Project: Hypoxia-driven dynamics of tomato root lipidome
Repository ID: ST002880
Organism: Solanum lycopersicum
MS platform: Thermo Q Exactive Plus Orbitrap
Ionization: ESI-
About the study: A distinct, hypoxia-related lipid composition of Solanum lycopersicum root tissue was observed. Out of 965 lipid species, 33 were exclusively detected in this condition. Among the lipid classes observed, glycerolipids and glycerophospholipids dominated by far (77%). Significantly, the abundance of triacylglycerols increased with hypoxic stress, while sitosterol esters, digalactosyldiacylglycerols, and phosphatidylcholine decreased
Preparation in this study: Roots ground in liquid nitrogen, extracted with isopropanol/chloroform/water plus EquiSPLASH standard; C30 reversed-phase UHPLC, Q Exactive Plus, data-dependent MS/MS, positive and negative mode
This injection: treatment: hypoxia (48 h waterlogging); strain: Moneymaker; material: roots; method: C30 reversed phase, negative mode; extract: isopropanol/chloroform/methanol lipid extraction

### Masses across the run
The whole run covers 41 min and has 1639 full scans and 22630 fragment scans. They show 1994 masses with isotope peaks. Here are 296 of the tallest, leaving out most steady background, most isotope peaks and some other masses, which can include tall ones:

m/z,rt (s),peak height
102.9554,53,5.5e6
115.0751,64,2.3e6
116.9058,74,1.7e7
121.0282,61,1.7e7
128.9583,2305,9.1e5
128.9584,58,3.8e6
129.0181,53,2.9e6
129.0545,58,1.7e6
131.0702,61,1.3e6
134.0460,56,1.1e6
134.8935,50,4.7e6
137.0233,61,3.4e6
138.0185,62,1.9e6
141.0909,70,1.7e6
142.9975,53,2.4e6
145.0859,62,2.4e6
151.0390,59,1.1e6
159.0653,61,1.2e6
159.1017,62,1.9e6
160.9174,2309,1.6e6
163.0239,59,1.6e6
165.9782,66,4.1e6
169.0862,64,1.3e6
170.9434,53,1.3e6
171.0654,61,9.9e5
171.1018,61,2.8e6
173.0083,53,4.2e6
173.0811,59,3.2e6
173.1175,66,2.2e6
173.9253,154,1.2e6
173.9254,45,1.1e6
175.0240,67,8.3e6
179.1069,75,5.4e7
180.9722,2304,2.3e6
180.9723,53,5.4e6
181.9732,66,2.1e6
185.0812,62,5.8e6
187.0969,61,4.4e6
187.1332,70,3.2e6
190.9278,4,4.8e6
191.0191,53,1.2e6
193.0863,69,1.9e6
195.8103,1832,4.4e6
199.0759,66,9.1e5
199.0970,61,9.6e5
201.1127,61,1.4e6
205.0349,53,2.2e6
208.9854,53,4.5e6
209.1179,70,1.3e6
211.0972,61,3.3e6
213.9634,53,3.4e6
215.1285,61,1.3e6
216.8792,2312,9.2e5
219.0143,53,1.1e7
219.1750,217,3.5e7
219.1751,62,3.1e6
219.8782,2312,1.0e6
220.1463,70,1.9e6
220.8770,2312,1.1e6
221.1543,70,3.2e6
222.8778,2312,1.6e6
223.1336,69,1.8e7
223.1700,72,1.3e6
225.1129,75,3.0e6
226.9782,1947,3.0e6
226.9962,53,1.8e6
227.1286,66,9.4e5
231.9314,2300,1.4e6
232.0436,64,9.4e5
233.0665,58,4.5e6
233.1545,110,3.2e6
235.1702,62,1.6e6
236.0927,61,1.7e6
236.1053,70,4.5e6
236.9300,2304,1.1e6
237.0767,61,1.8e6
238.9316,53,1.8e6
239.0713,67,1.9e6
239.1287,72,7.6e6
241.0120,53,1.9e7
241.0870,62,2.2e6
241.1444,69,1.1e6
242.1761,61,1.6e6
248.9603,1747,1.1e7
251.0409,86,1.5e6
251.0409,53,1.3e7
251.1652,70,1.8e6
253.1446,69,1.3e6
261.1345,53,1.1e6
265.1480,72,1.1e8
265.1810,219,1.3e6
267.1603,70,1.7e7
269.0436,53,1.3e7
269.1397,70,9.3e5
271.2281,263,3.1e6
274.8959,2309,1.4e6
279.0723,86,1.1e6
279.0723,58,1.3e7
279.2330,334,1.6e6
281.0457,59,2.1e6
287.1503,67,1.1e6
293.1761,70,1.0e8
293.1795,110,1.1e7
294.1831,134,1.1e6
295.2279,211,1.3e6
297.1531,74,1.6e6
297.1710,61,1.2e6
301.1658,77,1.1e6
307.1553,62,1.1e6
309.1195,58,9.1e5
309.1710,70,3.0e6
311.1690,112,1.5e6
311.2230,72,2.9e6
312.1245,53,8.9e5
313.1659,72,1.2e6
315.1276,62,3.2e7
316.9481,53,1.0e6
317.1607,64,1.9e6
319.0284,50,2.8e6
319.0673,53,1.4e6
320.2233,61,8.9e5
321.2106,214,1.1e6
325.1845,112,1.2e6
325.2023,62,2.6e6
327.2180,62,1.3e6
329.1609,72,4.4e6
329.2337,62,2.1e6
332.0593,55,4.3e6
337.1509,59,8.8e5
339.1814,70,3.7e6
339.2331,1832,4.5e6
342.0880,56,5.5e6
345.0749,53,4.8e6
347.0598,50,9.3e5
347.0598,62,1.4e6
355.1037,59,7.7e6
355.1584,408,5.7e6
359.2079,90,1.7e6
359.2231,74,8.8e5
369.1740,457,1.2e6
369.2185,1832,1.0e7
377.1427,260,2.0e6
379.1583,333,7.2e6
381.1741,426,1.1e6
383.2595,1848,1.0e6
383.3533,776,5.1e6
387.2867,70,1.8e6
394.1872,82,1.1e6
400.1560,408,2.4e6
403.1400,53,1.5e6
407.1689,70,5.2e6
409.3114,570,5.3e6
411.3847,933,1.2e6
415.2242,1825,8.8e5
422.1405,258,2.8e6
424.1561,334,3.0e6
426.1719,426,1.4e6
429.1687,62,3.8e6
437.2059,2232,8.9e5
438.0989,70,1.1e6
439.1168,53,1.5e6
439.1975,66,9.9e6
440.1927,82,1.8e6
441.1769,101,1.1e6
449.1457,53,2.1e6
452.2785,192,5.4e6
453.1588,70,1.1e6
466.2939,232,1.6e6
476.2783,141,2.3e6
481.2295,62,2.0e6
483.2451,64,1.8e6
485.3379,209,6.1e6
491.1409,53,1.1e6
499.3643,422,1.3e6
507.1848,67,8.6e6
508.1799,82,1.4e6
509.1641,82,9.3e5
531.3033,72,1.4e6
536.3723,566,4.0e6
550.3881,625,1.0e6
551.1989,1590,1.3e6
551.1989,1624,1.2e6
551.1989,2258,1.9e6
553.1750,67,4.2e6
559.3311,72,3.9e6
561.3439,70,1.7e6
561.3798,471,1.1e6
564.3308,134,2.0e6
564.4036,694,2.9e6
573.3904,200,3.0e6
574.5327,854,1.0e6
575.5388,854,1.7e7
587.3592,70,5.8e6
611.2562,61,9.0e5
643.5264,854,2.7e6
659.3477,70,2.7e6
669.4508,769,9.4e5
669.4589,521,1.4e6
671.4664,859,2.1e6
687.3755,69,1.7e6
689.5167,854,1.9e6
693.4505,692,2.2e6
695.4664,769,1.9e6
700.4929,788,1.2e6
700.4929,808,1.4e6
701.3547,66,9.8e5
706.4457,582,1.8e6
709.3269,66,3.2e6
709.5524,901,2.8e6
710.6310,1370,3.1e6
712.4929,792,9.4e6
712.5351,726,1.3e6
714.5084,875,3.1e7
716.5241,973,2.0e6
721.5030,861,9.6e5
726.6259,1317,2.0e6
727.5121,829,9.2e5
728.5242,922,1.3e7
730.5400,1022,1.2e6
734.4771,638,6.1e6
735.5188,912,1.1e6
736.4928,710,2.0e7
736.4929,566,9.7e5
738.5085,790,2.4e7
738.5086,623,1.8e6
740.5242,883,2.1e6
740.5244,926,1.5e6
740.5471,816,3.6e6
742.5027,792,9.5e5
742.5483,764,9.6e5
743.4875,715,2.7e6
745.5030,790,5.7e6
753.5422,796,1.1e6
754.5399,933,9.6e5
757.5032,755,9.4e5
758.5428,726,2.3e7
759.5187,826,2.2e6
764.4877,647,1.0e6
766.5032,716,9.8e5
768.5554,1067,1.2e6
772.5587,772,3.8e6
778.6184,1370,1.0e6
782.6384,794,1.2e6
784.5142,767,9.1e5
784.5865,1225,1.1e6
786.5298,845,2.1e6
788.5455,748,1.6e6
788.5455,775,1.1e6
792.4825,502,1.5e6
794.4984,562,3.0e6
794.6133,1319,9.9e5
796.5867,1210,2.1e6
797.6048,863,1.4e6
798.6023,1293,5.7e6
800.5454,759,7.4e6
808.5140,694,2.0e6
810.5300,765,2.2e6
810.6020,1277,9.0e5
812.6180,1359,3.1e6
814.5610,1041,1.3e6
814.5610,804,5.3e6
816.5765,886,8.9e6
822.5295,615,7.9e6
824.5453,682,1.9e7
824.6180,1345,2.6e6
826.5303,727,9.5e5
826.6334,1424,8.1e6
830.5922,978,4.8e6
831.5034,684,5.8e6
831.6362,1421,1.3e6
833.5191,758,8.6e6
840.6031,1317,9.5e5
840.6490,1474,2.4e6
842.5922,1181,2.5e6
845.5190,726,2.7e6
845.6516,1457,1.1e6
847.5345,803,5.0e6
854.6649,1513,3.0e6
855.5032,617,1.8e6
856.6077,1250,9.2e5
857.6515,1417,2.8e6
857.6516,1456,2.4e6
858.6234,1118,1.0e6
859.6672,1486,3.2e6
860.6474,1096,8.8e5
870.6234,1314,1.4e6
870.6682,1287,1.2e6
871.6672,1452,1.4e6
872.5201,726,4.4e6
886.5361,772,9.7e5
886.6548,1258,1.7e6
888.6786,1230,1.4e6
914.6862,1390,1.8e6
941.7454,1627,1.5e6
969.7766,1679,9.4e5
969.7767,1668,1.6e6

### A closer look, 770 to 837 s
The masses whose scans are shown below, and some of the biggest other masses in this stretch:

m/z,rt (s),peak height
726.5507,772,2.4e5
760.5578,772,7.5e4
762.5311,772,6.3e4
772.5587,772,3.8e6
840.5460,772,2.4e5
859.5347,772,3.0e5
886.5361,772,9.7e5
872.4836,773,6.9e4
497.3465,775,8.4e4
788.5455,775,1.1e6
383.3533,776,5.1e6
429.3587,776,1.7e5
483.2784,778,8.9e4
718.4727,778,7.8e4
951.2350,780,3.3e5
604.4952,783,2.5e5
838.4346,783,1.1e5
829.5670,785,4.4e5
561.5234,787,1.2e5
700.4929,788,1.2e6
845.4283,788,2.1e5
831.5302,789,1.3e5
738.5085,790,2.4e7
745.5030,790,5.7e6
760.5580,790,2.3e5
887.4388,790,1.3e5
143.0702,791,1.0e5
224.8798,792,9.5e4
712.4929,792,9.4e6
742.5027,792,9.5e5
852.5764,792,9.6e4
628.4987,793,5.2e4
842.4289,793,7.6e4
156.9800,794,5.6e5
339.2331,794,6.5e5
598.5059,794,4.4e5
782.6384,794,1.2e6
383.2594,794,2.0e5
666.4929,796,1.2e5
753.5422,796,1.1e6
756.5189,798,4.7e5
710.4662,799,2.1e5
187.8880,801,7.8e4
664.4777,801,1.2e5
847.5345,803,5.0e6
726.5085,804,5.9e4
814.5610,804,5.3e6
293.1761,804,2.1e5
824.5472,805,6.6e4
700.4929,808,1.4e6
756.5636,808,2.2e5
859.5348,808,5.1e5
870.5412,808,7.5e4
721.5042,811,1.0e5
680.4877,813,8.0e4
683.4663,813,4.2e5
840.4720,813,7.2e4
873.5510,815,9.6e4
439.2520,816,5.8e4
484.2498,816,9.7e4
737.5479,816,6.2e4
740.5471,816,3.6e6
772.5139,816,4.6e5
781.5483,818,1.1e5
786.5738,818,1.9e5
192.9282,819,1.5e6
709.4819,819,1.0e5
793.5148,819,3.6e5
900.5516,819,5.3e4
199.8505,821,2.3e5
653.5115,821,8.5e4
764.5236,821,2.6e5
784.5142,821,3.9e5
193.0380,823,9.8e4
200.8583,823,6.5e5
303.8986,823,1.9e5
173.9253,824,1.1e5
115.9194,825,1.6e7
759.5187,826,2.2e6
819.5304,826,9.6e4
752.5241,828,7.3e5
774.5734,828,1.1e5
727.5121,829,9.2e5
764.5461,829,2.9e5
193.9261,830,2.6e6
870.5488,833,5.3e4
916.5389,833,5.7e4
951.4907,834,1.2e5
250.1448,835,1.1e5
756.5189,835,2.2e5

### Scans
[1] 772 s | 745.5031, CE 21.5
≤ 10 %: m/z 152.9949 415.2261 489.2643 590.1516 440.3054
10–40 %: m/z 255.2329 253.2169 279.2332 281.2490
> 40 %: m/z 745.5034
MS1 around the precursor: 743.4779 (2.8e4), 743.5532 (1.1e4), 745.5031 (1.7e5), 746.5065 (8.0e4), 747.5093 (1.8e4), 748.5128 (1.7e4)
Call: [M-H]- of PG 34:2, C40H75O10P (rule-based lipid annotation).
Peak assignments: m/z 152.9949 C3H6O5P-; m/z 253.2169 C16H29O2-; m/z 255.2329 C16H31O2-; m/z 279.2332 C18H31O2-; m/z 281.2490 C18H33O2-; m/z 415.2261 C21H36O6P-; m/z 745.5034 C40H74O10P- precursor

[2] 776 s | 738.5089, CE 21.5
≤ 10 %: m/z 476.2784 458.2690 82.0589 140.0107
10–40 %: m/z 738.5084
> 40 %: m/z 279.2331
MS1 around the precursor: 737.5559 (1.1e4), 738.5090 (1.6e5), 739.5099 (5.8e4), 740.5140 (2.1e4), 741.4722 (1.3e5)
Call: PE 18:2_18:2, C41H74NO8P, [M-H]-; phosphatidylethanolamine by its class-specific fragments.
Peak assignments: m/z 279.2331 C18H31O2-; m/z 476.2784 C23H43NO7P-; m/z 738.5084 C41H73NO8P- precursor

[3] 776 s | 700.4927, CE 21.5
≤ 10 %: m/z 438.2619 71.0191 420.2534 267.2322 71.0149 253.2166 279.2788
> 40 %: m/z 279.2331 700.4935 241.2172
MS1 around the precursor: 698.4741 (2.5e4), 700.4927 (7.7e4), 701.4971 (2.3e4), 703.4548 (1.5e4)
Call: phosphatidylethanolamine; PE 15:0_18:2; C38H72NO8P; [M-H]-. Chain lengths come from the fragments; sn-positions and double-bond positions are open.
Peak assignments: m/z 241.2172 C15H29O2-; m/z 279.2331 C18H31O2-; m/z 438.2619 C20H41NO7P-; m/z 700.4935 C38H71NO8P- precursor

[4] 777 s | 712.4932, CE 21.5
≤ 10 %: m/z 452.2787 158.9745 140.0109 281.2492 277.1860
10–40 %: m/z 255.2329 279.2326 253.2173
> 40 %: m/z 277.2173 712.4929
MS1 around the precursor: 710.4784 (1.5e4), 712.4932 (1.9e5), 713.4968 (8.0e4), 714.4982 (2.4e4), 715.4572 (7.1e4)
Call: PE 34:3, C39H72NO8P, [M-H]-; phosphatidylethanolamine by its class-specific fragments.
Peak assignments: m/z 253.2173 C16H29O2-; m/z 255.2329 C16H31O2-; m/z 277.2173 C18H29O2-; m/z 279.2326 C18H31O2-; m/z 452.2787 C21H43NO7P-; m/z 712.4929 C39H71NO8P- precursor

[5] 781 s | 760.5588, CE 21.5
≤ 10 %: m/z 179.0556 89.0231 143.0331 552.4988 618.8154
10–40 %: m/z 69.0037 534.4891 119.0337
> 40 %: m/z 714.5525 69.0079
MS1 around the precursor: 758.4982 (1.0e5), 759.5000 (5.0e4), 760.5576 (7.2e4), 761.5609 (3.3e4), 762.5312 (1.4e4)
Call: Composition C41H78NO11-; not identified further. (p = 0.92).
Peak assignments: m/z 179.0556 C6H11O6-; m/z 534.4891 C34H64NO3-; m/z 552.4988 C34H66NO4-; m/z 714.5525 C40H76NO9-

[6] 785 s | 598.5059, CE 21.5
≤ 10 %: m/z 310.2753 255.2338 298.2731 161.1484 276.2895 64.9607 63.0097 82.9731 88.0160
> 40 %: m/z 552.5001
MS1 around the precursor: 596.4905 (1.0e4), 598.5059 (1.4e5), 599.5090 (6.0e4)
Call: Composition C35H68NO6-; not identified further. (p = 1.00). Class: Sphingolipids.
Peak assignments: m/z 310.2753 C19H36NO2-; m/z 552.5001 C34H66NO4-

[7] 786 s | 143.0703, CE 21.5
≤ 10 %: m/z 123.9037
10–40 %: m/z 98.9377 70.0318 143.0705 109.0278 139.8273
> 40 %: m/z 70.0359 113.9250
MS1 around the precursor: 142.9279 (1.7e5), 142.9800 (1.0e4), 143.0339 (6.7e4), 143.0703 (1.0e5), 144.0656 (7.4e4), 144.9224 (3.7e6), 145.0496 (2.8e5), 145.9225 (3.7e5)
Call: Reads as inorganic or metal-containing ion. A better scan would help confirm this. (p = 0.78) The spectrum may be mixed.

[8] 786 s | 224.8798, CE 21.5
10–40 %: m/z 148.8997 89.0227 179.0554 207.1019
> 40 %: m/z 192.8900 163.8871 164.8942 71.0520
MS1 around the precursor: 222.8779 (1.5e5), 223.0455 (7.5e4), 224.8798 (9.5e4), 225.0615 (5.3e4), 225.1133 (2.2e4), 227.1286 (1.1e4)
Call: Reads as inorganic or metal-containing ion. (p = 0.80)

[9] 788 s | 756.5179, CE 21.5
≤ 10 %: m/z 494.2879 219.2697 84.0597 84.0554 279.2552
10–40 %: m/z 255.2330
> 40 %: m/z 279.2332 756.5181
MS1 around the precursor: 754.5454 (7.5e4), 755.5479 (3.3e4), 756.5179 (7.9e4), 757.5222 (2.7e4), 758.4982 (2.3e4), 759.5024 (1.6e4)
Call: Likely formula C41H76NO9P ([M-H]-, ion C41H75NO9P-). (p = 0.84). Class: Glycerophospholipids.
Ranked candidates for C41H76NO9P [M-H]-: 5% CCCCCC=CCC=CCCCCCCCC(=O)OC(COC(=O)CCCCCCCCCCCCCCC)COP(=O)(O)OCCNC(C)=O (in silico); 4% CCCCCCC=CC=CCCCCCCCC(=O)OCC(COP(=O)(O)OCCNC(=O)CCCCCCCCCCCCCCC)OC(C)=O; 3% CCCCCC=CCC=CCCCCCCCC(=O)OCC(COP(=O)(O)OCCNC(C)=O)OC(=O)CCCCCCCCCCCCCCC (in silico); 3% CCCCCC=CCC=CCCCCCCCC(=O)OC(COC(C)=O)COP(=O)(O)OCCNC(=O)CCCCCCCCCCCCCCC; 85% none of these
Peak assignments: m/z 255.2330 C16H31O2-; m/z 279.2332 C18H31O2-; m/z 494.2879 C23H45NO8P-; m/z 756.5181 C41H75NO9P- precursor

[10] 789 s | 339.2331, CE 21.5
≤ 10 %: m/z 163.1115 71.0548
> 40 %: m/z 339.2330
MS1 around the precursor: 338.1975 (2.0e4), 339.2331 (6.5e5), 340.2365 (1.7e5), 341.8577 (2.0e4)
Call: Composition C23H31O2-; not identified further. A better scan would help confirm this.

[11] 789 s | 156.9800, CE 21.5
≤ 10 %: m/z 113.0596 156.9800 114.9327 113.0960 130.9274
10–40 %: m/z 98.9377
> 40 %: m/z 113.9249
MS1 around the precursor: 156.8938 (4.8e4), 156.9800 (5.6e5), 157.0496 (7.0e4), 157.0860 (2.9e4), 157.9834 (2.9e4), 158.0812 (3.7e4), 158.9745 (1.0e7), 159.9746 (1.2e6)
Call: Reads as inorganic or metal-containing ion. (p = 0.80)

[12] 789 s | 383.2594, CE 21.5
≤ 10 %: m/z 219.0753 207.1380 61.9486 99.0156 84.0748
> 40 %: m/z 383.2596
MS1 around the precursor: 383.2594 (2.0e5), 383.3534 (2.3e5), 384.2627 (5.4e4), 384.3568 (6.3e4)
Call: Tentative composition C25H35O3-. The spectrum may be mixed.

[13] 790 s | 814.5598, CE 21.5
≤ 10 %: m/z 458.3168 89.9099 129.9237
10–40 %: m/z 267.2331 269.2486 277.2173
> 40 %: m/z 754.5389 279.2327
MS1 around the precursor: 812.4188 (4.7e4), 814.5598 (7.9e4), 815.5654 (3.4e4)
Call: Fragments are those of a phosphatidylcholine. Mass fits PC 35:3, C43H80NO8P, as [M+HCOO]-.
Peak assignments: m/z 267.2331 C17H31O2-; m/z 269.2486 C17H33O2-; m/z 277.2173 C18H29O2-; m/z 279.2327 C18H31O2-; m/z 754.5389 C42H77NO8P-

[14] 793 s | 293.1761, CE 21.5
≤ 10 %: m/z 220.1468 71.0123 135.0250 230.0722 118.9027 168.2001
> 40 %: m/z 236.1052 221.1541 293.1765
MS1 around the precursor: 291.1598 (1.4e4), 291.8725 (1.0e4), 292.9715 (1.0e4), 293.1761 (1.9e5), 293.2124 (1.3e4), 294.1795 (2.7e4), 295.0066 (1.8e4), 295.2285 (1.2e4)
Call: Likely formula C17H26O4 ([M-H]-, ion C17H25O4-). (p = 0.99).
Ranked candidates for C17H26O4 [M-H]-: 37% CC(C)(C)C1=CC(O)(CCC(=O)O)C=C(C(C)(C)C)C1=O; 4% CCOC(=O)C1=CC(O)(C(C)(C)C)C(=O)C(C(C)(C)C)=C1; 4% (3,5-ditert-butyl-4-hydroxyphenyl) 3-hydroxypropanoate, CC(C)(C)c1cc(OC(=O)CCO)cc(C(C)(C)C)c1O; 55% none of these
Peak assignments: m/z 221.1541 C14H21O2-; m/z 236.1052 C13H16O4-•; m/z 293.1765 C17H25O4- precursor

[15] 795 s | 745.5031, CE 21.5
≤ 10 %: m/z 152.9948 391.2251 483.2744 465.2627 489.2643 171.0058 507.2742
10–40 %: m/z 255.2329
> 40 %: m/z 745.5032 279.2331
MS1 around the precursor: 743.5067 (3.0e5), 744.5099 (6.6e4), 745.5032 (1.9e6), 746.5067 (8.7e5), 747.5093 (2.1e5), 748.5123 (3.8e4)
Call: phosphatidylglycerol (or its isomer BMP); PG 16:0_18:2; C40H75O10P; [M-H]-.
Peak assignments: m/z 152.9948 C3H6O5P-; m/z 255.2329 C16H31O2-; m/z 279.2331 C18H31O2-; m/z 391.2251 C19H36O6P-; m/z 745.5032 C40H74O10P- precursor

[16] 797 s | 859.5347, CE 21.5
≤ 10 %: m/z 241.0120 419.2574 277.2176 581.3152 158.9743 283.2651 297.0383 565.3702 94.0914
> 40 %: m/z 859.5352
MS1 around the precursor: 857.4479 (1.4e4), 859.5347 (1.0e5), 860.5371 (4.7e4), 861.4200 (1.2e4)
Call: The fragments point to phosphatidylinositol: PI 18:0_18:3, C45H81O13P, [M-H]-.
Peak assignments: m/z 241.0120 C6H10O8P-; m/z 277.2176 C18H29O2-; m/z 283.2651 C18H35O2-; m/z 297.0383 C9H14O9P-; m/z 419.2574 C21H40O6P-; m/z 859.5352 C45H80O13P- precursor

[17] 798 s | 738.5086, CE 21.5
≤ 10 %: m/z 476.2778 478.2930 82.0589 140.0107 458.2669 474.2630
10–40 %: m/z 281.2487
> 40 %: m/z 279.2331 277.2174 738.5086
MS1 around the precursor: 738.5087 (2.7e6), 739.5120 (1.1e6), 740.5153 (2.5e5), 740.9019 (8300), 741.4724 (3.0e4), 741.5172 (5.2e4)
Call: Fragments are those of a phosphatidylethanolamine. Mass fits PE 18:2_18:2, C41H74NO8P, as [M-H]-. Chain lengths come from the fragments; sn-positions and double-bond positions are open.
Peak assignments: m/z 277.2174 C18H29O2-; m/z 279.2331 C18H31O2-; m/z 281.2487 C18H33O2-; m/z 476.2778 C23H43NO7P-; m/z 738.5086 C41H73NO8P- precursor

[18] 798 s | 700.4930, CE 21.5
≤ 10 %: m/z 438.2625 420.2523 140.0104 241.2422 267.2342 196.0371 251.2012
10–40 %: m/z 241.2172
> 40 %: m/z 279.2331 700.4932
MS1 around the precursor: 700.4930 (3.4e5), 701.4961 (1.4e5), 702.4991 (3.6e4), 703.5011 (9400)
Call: PE 15:0_18:2, C38H72NO8P, [M-H]-; phosphatidylethanolamine by its class-specific fragments. Chain lengths come from the fragments; sn-positions and double-bond positions are open.
Peak assignments: m/z 241.2172 C15H29O2-; m/z 279.2331 C18H31O2-; m/z 438.2625 C20H41NO7P-; m/z 700.4932 C38H71NO8P- precursor

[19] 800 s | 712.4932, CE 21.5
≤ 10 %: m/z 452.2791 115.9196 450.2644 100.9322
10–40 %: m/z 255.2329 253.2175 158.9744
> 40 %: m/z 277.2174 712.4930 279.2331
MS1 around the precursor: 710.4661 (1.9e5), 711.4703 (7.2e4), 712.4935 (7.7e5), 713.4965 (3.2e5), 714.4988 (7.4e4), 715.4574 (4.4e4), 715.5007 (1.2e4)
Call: [M-H]- of PE 34:3, C39H72NO8P (rule-based lipid annotation).
Peak assignments: m/z 253.2175 C16H29O2-; m/z 255.2329 C16H31O2-; m/z 277.2174 C18H29O2-; m/z 279.2331 C18H31O2-; m/z 452.2791 C21H43NO7P-; m/z 712.4930 C39H71NO8P- precursor

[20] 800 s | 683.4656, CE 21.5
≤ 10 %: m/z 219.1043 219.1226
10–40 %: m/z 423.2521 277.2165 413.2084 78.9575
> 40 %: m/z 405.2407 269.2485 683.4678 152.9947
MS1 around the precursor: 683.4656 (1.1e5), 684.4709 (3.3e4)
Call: phosphatidic acid; PA 17:0_18:3; C38H69O8P; [M-H]-. Chain lengths come from the fragments; sn-positions and double-bond positions are open.
Peak assignments: m/z 269.2485 C17H33O2-; m/z 277.2165 C18H29O2-; m/z 405.2407 C20H38O6P-; m/z 423.2521 C20H40O7P-; m/z 683.4678 C38H68O8P- precursor

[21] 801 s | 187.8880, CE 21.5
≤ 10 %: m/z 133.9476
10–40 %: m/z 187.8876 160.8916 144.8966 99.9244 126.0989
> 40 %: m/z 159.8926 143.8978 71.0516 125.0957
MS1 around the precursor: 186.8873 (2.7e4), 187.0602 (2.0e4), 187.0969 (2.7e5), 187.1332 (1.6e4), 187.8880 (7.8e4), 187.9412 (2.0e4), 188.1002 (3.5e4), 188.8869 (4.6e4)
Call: Reads as inorganic or metal-containing ion. (p = 0.80)

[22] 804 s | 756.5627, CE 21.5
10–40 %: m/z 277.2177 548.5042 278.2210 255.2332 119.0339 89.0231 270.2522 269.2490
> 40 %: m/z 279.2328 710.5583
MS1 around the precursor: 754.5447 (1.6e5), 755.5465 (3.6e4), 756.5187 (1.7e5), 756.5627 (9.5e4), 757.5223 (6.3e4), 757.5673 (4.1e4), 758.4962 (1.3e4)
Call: Composition C42H78NO10-; not identified further. (p = 0.98). Class: Sphingolipids.
Peak assignments: m/z 255.2332 C16H31O2-; m/z 269.2490 C17H33O2-; m/z 277.2177 C18H29O2-; m/z 279.2328 C18H31O2-; m/z 548.5042 C35H66NO3-; m/z 710.5583 C41H76NO8-

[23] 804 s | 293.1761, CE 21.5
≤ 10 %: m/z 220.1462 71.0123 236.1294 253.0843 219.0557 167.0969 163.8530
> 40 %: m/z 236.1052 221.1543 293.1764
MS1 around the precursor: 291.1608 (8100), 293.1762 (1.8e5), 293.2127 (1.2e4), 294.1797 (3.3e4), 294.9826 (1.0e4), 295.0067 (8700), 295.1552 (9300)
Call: Likely formula C17H26O4 ([M-H]-, ion C17H25O4-). (p = 0.99).
Ranked candidates for C17H26O4 [M-H]-: 37% CC(C)(C)C1=CC(O)(CCC(=O)O)C=C(C(C)(C)C)C1=O; 4% CCOC(=O)C1=CC(O)(C(C)(C)C)C(=O)C(C(C)(C)C)=C1; 4% (3,5-ditert-butyl-4-hydroxyphenyl) 3-hydroxypropanoate, CC(C)(C)c1cc(OC(=O)CCO)cc(C(C)(C)C)c1O; 55% none of these
Peak assignments: m/z 221.1543 C14H21O2-; m/z 236.1052 C13H16O4-•; m/z 293.1764 C17H25O4- precursor

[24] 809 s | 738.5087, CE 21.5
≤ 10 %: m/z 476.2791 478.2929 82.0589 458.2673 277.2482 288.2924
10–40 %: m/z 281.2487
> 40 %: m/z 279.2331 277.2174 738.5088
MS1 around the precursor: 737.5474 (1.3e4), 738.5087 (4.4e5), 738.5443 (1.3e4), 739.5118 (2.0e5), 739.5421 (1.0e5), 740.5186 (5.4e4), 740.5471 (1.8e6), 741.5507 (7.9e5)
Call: phosphatidylethanolamine; PE 18:2_18:2; C41H74NO8P; [M-H]-. Chain lengths come from the fragments; sn-positions and double-bond positions are open.
Peak assignments: m/z 277.2174 C18H29O2-; m/z 279.2331 C18H31O2-; m/z 281.2487 C18H33O2-; m/z 476.2791 C23H43NO7P-; m/z 738.5088 C41H73NO8P- precursor

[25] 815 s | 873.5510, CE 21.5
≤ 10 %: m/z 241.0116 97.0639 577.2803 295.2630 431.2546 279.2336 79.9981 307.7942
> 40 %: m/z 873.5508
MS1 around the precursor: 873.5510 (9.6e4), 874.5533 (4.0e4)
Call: phosphatidylinositol; PI 18:2_19:1; C46H83O13P; [M-H]-.
Peak assignments: m/z 241.0116 C6H10O8P-; m/z 279.2336 C18H31O2-; m/z 873.5508 C46H82O13P- precursor

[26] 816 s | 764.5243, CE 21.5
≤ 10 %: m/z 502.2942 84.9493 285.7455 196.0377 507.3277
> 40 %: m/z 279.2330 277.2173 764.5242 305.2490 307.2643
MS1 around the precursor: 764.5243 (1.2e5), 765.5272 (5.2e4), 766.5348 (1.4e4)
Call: Level 3: PE 38:5 | C43H76NO8P | [M-H]-. Only the total of carbons and double bonds is known.
Peak assignments: m/z 277.2173 C18H29O2-; m/z 279.2330 C18H31O2-; m/z 305.2490 C20H33O2-; m/z 307.2643 C20H35O2-; m/z 502.2942 C25H45NO7P-; m/z 764.5242 C43H75NO8P- precursor

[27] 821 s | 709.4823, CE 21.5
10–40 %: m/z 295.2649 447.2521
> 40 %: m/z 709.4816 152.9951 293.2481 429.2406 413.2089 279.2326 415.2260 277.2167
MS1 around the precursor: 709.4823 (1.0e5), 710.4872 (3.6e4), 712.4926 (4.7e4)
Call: Level 3: PA 37:4 | C40H71O8P | [M-H]-.
Peak assignments: m/z 152.9951 C3H6O5P-; m/z 277.2167 C18H29O2-; m/z 279.2326 C18H31O2-; m/z 293.2481 C19H33O2-; m/z 295.2649 C19H35O2-; m/z 413.2089 C21H34O6P-; m/z 415.2260 C21H36O6P-; m/z 429.2406 C22H38O6P-; m/z 447.2521 C22H40O7P-; m/z 709.4816 C40H70O8P- precursor

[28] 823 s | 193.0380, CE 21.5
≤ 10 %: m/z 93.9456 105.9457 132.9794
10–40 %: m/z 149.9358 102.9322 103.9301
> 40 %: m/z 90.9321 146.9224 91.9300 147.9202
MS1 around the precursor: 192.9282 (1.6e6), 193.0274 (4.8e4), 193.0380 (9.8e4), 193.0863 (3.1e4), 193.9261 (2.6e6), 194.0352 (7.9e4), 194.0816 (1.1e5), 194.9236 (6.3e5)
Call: Reads as inorganic or metal-containing ion. (p = 0.80) The spectrum may be mixed.

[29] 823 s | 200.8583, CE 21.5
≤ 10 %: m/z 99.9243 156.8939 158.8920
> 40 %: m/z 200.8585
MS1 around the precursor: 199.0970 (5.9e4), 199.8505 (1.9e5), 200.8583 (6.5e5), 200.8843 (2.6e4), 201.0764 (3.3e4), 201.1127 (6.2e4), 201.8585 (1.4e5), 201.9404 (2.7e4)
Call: Reads as inorganic or metal-containing ion. (p = 0.80)

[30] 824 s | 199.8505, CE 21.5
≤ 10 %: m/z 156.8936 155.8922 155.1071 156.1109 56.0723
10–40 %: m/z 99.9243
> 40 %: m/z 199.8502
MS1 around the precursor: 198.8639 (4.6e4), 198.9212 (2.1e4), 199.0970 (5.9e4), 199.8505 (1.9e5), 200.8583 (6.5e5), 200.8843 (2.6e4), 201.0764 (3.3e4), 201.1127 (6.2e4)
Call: Reads as inorganic or metal-containing ion. (p = 0.80)

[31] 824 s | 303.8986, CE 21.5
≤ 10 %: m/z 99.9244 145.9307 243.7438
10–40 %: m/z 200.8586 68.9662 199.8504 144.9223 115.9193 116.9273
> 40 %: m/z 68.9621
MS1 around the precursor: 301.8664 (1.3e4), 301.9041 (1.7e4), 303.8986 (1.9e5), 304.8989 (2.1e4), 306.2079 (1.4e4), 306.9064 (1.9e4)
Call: Reads as inorganic or metal-containing ion. (p = 0.80)

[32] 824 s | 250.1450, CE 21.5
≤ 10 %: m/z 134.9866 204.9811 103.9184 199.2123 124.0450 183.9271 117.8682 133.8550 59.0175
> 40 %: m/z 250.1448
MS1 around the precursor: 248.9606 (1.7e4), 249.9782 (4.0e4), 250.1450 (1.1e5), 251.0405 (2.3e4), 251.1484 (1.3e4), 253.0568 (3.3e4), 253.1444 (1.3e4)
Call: Reads as inorganic or metal-containing ion. A better scan would help confirm this. (p = 0.78)

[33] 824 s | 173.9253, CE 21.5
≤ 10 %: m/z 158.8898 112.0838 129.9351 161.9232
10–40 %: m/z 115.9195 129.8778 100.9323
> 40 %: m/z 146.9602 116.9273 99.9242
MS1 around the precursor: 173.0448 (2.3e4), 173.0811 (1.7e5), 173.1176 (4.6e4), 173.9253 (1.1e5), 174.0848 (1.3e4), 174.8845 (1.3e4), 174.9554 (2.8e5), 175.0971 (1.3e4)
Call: Reads as inorganic or metal-containing ion. (p = 0.80)

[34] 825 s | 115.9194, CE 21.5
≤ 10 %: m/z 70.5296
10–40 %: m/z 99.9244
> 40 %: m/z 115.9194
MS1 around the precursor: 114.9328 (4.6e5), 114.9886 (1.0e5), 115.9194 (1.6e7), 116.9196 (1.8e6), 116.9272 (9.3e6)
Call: Reads as inorganic or metal-containing ion. A better scan would help confirm this. (p = 0.78)

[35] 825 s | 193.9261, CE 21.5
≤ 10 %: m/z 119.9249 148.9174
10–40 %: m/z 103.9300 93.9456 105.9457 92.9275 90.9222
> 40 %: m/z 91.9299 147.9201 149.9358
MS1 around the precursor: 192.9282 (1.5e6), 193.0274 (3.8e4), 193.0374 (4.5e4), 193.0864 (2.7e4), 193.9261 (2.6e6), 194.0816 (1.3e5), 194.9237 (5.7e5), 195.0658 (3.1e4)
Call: Reads as inorganic or metal-containing ion. (p = 0.80)

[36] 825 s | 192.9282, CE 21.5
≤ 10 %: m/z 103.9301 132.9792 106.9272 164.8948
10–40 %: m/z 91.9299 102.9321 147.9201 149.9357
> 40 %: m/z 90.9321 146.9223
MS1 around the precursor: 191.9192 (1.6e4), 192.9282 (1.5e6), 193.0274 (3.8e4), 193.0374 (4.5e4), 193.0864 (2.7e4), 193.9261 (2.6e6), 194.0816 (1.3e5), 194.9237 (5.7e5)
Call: Reads as inorganic or metal-containing ion. (p = 0.80)

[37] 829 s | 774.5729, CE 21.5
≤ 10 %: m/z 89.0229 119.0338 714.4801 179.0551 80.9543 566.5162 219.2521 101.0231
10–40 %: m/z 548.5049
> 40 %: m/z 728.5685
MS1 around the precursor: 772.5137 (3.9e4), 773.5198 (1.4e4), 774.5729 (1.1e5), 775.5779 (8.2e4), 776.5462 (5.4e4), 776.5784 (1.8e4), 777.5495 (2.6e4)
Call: Composition C42H80NO11-; not identified further. (p = 0.97).
Peak assignments: m/z 548.5049 C35H66NO3-; m/z 566.5162 C35H68NO4-; m/z 728.5685 C41H78NO9-

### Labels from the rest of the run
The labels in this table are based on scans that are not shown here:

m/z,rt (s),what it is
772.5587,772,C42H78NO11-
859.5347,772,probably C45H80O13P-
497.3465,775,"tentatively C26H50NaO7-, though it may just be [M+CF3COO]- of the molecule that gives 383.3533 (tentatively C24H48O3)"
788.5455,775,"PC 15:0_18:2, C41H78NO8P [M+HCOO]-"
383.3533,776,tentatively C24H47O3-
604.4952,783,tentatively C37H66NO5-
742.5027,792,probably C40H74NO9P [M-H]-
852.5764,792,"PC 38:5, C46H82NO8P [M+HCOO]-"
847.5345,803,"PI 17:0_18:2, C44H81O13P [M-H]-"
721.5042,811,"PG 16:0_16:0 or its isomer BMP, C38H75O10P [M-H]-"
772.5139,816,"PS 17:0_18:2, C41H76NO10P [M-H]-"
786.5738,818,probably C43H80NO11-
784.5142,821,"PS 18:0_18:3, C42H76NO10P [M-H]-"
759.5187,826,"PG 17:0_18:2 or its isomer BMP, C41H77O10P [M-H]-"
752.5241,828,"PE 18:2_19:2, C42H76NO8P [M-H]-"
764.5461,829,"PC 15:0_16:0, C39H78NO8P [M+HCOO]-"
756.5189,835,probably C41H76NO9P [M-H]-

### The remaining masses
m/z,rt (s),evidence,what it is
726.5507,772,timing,probably [M-H]- of the molecule that gives 772.5587 (C41H77NO9)
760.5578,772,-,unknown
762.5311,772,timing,probably [M+Cl]- of the molecule that gives 772.5587 (C41H77NO9)
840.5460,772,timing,probably [M+HCOO+HCOONa]- of the molecule that gives 772.5587 (C41H77NO9)
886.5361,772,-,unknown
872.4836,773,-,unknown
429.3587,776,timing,probably [M+HCOO]- of the molecule that gives 383.3533 (tentatively C24H48O3)
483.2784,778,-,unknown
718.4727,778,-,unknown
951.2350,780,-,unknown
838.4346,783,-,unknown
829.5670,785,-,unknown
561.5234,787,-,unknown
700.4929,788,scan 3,"PE 15:0_18:2, C38H72NO8P [M-H]-"
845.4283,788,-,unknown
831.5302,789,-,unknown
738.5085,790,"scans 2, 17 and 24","PE 18:2_18:2, C41H74NO8P [M-H]-"
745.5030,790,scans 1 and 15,"PG 34:2 or its isomer BMP, C40H75O10P [M-H]-"
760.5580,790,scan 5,C41H78NO11-
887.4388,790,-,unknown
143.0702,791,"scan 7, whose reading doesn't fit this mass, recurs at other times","unknown (perhaps background, or a peak's tail)"
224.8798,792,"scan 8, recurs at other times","probably an inorganic or metal-containing ion (perhaps background, or a peak's tail)"
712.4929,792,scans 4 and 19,"PE 34:3, C39H72NO8P [M-H]-"
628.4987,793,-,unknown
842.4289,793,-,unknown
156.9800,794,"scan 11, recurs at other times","probably an inorganic or metal-containing ion (perhaps background, or a peak's tail)"
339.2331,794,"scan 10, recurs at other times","probably C23H31O2- (perhaps background, or a peak's tail)"
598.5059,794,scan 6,C35H68NO6-
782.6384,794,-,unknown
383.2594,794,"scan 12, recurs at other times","tentatively C25H35O3- (the spectrum may be mixed) (perhaps background, or a peak's tail)"
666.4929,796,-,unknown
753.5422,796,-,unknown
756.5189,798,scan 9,probably C41H76NO9P [M-H]-
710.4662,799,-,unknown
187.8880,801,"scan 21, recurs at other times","probably an inorganic or metal-containing ion (perhaps background, or a peak's tail)"
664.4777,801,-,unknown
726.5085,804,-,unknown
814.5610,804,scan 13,"PC 35:3, C43H80NO8P [M+HCOO]-"
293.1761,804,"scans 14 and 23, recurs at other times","probably C17H26O4 [M-H]- (perhaps background, or a peak's tail)"
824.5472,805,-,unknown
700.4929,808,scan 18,"PE 15:0_18:2, C38H72NO8P [M-H]-"
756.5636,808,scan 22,C42H78NO10-
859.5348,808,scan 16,"PI 18:0_18:3, C45H81O13P [M-H]-"
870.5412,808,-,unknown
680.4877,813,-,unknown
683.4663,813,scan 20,"PA 17:0_18:3, C38H69O8P [M-H]-"
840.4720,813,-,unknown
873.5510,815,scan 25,"PI 18:2_19:1, C46H83O13P [M-H]-"
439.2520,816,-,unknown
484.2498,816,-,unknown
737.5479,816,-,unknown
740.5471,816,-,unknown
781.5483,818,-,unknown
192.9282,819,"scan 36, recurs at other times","probably an inorganic or metal-containing ion (perhaps background, or a peak's tail)"
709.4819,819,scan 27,"PA 37:4, C40H71O8P [M-H]-"
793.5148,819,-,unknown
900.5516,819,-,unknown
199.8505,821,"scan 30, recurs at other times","probably an inorganic or metal-containing ion (perhaps background, or a peak's tail)"
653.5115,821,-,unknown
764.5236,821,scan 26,"PE 38:5, C43H76NO8P [M-H]-"
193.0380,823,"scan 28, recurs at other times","probably an inorganic or metal-containing ion (perhaps background, or a peak's tail)"
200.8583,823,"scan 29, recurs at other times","probably an inorganic or metal-containing ion (perhaps background, or a peak's tail)"
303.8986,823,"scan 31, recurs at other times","probably an inorganic or metal-containing ion (perhaps background, or a peak's tail)"
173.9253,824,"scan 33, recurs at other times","probably an inorganic or metal-containing ion (perhaps background, or a peak's tail)"
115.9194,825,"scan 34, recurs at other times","probably an inorganic or metal-containing ion (perhaps background, or a peak's tail)"
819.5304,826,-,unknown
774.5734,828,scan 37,C42H80NO11-
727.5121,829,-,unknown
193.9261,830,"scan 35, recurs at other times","probably an inorganic or metal-containing ion (perhaps background, or a peak's tail)"
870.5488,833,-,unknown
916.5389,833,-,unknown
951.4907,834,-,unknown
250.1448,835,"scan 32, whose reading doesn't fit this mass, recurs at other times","unknown (perhaps background, or a peak's tail)"

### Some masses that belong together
- At 772 s, 4 masses probably come from one molecule, C41H77NO9: 772.5587 [M+HCOO]-, 726.5507 [M-H]-, 762.5311 [M+Cl]- and 840.5460 [M+HCOO+HCOONa]-.
- At 776 s, 2 masses probably come from one molecule, C24H48O3: 383.3533 [M-H]- and 429.3587 [M+HCOO]-.